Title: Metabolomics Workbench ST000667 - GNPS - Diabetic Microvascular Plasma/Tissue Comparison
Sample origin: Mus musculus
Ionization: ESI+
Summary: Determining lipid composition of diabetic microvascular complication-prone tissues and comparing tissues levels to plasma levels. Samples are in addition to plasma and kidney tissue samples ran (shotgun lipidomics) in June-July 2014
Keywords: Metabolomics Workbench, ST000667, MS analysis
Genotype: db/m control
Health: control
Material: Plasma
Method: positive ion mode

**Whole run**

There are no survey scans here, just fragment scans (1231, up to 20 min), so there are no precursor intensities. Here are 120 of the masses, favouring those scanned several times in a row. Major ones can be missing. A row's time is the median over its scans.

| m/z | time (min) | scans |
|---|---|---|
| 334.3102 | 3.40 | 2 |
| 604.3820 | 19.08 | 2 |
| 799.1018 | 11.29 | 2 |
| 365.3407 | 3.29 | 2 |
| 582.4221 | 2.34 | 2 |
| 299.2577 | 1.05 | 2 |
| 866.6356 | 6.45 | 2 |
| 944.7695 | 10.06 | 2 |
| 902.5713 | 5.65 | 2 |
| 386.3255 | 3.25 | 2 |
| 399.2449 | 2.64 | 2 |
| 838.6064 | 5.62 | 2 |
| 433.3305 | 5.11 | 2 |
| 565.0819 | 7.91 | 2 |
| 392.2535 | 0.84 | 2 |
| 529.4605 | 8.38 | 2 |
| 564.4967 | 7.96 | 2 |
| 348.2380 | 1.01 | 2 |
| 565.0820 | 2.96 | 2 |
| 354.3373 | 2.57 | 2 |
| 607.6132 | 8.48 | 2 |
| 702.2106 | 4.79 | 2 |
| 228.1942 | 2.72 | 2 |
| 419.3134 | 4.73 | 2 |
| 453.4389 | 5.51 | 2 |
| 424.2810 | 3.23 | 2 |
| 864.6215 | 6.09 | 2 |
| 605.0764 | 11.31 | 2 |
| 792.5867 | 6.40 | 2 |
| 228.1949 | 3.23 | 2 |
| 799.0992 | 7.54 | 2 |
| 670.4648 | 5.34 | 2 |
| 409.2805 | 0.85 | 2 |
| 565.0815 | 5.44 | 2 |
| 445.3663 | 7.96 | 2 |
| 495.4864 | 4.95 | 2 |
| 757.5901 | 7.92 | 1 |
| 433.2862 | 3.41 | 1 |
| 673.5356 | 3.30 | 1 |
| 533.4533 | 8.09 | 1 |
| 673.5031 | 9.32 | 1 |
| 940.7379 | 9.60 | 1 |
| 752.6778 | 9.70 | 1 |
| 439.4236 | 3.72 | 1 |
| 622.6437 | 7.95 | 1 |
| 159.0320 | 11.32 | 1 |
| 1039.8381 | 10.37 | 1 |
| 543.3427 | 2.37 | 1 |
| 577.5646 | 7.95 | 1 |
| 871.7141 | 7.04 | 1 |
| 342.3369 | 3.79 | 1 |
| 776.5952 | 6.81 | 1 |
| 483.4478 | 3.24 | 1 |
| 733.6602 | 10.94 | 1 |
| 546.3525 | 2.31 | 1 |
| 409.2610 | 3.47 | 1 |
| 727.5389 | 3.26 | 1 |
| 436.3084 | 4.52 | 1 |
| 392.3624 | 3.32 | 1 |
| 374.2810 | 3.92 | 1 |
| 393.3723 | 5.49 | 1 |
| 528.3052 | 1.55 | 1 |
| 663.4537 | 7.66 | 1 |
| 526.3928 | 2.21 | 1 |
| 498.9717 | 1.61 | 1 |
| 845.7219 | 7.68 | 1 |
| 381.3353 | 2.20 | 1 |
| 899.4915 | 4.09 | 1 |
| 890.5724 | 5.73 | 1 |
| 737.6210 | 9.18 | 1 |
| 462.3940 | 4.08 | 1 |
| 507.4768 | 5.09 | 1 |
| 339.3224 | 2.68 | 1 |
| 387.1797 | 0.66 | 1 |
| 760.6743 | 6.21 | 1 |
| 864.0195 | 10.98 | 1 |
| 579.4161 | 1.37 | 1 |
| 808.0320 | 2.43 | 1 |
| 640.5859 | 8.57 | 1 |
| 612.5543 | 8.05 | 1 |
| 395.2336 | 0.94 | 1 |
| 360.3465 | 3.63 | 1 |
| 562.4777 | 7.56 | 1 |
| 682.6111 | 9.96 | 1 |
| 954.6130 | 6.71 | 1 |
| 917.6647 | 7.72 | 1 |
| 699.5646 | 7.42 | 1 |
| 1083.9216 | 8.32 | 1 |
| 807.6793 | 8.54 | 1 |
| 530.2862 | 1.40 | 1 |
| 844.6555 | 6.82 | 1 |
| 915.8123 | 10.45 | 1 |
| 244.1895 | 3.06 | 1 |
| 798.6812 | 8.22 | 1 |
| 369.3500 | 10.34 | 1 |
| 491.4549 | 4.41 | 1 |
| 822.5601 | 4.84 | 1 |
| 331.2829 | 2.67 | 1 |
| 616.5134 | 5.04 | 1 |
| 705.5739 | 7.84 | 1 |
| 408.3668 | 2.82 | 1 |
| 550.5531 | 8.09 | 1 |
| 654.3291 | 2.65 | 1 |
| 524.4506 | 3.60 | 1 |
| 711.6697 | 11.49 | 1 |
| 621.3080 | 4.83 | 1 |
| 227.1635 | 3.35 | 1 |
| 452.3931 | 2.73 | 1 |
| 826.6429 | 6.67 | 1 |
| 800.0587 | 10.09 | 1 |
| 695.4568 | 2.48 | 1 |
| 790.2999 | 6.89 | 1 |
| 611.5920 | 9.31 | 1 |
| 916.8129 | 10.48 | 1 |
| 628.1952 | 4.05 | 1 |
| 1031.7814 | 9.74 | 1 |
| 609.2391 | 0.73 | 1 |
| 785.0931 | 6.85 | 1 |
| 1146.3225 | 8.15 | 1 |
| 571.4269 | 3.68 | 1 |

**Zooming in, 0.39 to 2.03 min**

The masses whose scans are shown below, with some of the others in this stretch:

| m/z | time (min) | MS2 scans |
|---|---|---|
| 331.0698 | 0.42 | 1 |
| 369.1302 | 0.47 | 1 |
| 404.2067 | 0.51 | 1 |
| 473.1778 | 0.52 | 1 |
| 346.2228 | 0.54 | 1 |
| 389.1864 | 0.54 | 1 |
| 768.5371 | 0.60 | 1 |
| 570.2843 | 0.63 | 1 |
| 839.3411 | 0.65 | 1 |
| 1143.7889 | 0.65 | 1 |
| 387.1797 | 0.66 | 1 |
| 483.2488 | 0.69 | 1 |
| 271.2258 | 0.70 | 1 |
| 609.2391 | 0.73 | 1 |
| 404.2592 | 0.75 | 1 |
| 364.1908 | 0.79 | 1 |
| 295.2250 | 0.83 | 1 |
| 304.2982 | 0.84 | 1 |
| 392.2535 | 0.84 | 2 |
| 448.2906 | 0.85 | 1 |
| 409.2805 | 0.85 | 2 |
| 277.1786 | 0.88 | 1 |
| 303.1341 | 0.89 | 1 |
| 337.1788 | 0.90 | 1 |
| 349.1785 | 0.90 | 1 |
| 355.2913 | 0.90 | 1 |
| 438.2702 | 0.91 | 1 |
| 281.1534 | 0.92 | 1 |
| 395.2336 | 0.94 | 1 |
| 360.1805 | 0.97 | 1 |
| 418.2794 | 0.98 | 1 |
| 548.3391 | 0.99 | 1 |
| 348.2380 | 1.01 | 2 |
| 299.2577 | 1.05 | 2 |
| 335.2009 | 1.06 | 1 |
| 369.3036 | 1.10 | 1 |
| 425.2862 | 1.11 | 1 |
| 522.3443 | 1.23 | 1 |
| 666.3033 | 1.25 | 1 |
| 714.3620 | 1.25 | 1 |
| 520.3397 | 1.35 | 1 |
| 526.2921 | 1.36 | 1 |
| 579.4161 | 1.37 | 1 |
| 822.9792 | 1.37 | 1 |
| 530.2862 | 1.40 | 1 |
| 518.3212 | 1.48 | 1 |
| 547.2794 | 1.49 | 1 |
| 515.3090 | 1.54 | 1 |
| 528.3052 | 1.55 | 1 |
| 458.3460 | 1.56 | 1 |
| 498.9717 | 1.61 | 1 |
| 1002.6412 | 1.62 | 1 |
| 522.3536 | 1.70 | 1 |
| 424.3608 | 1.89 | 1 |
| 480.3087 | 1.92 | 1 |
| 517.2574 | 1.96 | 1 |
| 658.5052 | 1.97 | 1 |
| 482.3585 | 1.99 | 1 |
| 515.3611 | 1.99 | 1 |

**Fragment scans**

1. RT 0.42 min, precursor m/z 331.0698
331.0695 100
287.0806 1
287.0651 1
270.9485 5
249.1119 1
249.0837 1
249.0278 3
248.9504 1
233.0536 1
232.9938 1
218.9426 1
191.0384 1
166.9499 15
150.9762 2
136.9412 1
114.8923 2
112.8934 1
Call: Reads as inorganic or metal-containing ion. Confidence 0.80.

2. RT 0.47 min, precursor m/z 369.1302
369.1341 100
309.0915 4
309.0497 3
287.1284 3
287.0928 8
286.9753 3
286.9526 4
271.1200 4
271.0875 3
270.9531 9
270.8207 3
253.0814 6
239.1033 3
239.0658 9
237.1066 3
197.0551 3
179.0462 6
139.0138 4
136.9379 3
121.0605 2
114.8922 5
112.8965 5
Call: Ion formula probably C19H22NaO6+.

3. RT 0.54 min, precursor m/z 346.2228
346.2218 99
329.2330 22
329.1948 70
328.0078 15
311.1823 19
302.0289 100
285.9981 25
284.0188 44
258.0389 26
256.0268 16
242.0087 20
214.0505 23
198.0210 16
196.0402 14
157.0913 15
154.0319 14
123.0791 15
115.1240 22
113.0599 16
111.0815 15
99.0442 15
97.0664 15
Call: Low-mass fragments fit 115.1240 C6H15N2+, 111.0815 C7H11O+.

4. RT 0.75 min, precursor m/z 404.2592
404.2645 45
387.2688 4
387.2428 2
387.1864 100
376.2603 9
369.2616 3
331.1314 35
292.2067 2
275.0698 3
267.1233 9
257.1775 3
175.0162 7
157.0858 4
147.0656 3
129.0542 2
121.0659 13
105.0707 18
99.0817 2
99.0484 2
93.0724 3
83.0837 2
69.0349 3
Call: Low-mass fragments fit 121.0659 C8H9O+, 105.0707 C8H9+.

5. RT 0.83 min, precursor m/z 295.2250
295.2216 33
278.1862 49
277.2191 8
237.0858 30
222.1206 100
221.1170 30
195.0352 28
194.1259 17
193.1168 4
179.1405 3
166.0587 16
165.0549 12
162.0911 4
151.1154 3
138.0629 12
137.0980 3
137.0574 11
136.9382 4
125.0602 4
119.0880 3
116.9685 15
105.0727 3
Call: Ion formula probably C18H31O3+. The call may need more than this one scan. Some main peaks are unassigned, so the spectrum may be mixed.

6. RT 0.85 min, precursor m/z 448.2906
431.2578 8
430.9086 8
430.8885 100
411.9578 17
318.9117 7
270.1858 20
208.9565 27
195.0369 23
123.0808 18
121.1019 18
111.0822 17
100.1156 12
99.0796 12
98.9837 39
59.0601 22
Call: Low-mass fragments fit 121.1019 C9H13+, 59.0601 C2H7N2+.

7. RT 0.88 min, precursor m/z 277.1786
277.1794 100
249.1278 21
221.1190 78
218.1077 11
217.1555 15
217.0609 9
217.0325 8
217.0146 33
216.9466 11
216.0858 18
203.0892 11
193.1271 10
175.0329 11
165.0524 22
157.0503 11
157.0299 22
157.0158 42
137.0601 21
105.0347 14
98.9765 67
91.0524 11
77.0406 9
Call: Ion formula probably C17H25O3+. This ion alone may not settle the call. Some main peaks are unassigned, so the spectrum may be mixed.

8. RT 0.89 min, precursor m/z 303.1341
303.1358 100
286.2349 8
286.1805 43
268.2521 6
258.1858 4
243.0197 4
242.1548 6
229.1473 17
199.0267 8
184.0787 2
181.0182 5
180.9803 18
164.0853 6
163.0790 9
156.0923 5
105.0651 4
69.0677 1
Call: Ion formula C19H20NaO2+; adduct and structure open. This ion alone may not settle the call.

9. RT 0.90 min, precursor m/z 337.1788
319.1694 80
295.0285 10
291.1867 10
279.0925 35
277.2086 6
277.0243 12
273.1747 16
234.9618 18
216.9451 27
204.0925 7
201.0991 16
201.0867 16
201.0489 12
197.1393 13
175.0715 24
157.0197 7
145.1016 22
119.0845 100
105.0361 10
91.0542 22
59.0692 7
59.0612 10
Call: Ion formula probably C22H25O3+. This ion alone may not settle the call.

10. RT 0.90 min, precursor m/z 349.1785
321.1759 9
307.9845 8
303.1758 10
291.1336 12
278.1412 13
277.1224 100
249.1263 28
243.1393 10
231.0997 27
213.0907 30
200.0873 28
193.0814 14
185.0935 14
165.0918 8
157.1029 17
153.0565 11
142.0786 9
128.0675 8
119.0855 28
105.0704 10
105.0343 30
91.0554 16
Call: Low-mass fragments fit 119.0855 C9H11+, 105.0704 C8H9+, 91.0554 C7H7+. Candidate ion formulas, none certain: C15H29N2O5S+, score 0.23.

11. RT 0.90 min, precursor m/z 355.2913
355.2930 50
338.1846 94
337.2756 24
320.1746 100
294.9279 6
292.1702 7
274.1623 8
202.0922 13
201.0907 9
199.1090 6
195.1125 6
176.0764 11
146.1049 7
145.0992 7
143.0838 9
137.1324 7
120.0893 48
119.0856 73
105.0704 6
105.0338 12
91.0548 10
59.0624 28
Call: Low-mass fragments fit 137.1324 C10H17+, 119.0856 C9H11+, 105.0704 C8H9+, 91.0548 C7H7+.

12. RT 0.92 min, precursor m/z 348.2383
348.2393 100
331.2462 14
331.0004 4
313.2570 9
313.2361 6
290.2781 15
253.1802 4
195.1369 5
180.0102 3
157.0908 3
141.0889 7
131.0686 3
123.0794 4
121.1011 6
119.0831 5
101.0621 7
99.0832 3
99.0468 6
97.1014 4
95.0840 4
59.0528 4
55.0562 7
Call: Low-mass fragments fit 121.1011 C9H13+, 97.1014 C7H13+.

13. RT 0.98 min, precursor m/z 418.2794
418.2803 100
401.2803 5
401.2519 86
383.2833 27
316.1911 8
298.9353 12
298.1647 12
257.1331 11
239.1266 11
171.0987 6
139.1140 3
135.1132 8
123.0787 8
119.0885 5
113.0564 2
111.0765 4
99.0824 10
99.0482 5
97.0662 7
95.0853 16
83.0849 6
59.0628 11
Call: Low-mass fragments fit 95.0853 C7H11+, 83.0849 C6H11+.

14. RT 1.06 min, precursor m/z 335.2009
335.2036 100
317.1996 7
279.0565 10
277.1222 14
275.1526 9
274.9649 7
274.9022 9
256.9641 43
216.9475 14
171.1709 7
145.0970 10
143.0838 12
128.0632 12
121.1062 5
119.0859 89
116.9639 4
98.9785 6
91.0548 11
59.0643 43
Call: Low-mass fragments fit 145.0970 C6H13N2O2+, 119.0859 C9H11+, 91.0548 C7H7+.

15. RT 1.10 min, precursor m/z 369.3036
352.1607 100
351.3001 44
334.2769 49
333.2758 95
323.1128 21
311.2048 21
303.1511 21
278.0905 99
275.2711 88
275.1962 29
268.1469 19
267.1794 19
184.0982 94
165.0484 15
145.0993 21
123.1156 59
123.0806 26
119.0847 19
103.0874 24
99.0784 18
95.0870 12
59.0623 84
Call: Low-mass fragments fit 103.0874 C4H11N2O+.

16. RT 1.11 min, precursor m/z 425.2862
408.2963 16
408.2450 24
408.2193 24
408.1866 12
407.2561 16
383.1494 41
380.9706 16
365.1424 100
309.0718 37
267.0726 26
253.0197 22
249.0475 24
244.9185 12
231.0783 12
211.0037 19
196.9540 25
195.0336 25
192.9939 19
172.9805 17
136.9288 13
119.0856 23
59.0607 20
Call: Low-mass fragments fit 119.0856 C9H11+, 59.0607 C2H7N2+.

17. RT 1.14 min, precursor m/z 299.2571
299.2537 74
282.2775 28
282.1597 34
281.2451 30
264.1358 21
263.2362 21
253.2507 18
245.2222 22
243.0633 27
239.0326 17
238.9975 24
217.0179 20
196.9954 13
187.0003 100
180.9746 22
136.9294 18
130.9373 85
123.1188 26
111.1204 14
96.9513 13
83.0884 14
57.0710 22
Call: Precursor loses 2 H2O to 263.2362. Low-mass fragments fit 57.0710 C4H9+.

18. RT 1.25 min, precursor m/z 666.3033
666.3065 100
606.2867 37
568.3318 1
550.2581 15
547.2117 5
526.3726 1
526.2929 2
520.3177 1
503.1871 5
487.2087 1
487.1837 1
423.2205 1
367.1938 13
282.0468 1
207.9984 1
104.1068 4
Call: Precursor loses C2H4O2 to 606.2867. Low-mass fragments fit 104.1068 C5H14NO+.

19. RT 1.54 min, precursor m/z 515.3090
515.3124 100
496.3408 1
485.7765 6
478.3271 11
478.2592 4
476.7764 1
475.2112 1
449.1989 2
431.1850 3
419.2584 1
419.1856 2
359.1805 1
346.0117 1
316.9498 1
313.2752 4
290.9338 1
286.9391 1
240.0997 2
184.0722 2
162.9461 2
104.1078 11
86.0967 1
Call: Low-mass fragments fit 104.1078 C5H14NO+, 86.0967 C5H12N+.

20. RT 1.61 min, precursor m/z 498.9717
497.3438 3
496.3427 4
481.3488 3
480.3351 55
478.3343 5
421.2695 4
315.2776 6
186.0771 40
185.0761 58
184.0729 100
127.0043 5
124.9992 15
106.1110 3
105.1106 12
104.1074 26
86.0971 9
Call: Low-mass fragments fit 104.1074 C5H14NO+, 86.0971 C5H12N+.

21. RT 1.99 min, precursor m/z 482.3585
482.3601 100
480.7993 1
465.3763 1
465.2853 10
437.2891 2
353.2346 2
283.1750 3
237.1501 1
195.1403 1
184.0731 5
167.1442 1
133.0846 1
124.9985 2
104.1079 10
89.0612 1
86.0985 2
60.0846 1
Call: Ion formula C24H53NO6P+; adduct and structure open.

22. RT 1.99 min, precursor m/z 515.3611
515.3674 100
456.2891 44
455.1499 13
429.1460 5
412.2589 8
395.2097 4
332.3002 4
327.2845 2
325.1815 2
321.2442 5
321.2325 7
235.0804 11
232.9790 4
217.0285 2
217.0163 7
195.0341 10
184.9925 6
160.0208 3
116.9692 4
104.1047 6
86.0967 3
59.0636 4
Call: Precursor loses C3H9N to 456.2891. Low-mass fragments fit 86.0967 C5H12N+.

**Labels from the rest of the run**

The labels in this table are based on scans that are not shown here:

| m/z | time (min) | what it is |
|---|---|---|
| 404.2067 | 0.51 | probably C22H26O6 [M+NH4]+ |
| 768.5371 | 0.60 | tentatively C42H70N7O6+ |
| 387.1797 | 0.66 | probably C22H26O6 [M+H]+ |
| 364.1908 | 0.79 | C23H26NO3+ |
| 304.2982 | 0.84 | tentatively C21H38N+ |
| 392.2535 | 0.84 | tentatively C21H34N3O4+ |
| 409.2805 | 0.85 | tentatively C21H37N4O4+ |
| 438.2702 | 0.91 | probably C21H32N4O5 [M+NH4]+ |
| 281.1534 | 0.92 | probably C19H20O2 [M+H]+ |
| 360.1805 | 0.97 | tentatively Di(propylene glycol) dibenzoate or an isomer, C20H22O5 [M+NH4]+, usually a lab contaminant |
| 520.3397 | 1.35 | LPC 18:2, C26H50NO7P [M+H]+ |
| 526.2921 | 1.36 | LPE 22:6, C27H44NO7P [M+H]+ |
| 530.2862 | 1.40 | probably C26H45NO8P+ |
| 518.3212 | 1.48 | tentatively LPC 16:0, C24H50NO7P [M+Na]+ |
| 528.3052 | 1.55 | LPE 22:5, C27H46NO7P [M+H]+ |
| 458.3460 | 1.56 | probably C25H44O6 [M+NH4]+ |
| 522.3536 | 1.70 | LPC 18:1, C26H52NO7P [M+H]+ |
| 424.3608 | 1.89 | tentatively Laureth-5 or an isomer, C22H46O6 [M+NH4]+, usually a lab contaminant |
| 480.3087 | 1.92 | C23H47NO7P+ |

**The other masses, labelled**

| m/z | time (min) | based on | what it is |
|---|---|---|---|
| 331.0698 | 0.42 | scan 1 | probably an inorganic or metal-containing ion |
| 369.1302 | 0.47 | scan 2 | tentatively C19H22NaO6+ |
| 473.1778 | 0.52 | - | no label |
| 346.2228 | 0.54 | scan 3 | no label |
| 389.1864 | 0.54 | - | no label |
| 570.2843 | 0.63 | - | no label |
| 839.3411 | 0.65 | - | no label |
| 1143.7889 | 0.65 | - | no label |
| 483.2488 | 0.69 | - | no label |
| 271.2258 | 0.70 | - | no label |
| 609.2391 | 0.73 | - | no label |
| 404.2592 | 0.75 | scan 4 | no label |
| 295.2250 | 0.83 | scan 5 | tentatively C18H31O3+ (the spectrum may be mixed) |
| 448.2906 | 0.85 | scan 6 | no label |
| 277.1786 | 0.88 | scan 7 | tentatively C17H25O3+ (the spectrum may be mixed) |
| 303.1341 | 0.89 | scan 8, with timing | probably [M+Na]+ of the molecule that gives 281.1534 (C19H20O2) |
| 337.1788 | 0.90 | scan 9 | tentatively C22H25O3+ |
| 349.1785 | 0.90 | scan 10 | no label |
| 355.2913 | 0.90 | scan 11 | no label |
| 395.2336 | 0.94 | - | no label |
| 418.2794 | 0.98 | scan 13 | no label |
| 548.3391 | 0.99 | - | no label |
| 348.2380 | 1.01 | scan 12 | no label |
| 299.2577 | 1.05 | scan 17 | no label |
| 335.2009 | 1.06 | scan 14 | no label |
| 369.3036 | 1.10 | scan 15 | no label |
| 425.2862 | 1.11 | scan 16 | no label |
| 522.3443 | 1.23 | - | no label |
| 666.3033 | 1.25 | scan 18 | no label |
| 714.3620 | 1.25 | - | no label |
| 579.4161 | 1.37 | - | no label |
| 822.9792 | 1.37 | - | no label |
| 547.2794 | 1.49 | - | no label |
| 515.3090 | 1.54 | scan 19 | no label |
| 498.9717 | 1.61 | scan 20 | no label |
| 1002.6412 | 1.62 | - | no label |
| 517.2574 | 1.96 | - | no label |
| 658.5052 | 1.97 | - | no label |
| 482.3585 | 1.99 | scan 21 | probably C24H53NO6P+ |
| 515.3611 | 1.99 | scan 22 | no label |

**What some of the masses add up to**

- At 0.92 min, 2 masses probably come from one molecule, C19H20O2: 281.1534 [M+H]+ and 303.1341 [M+Na]+.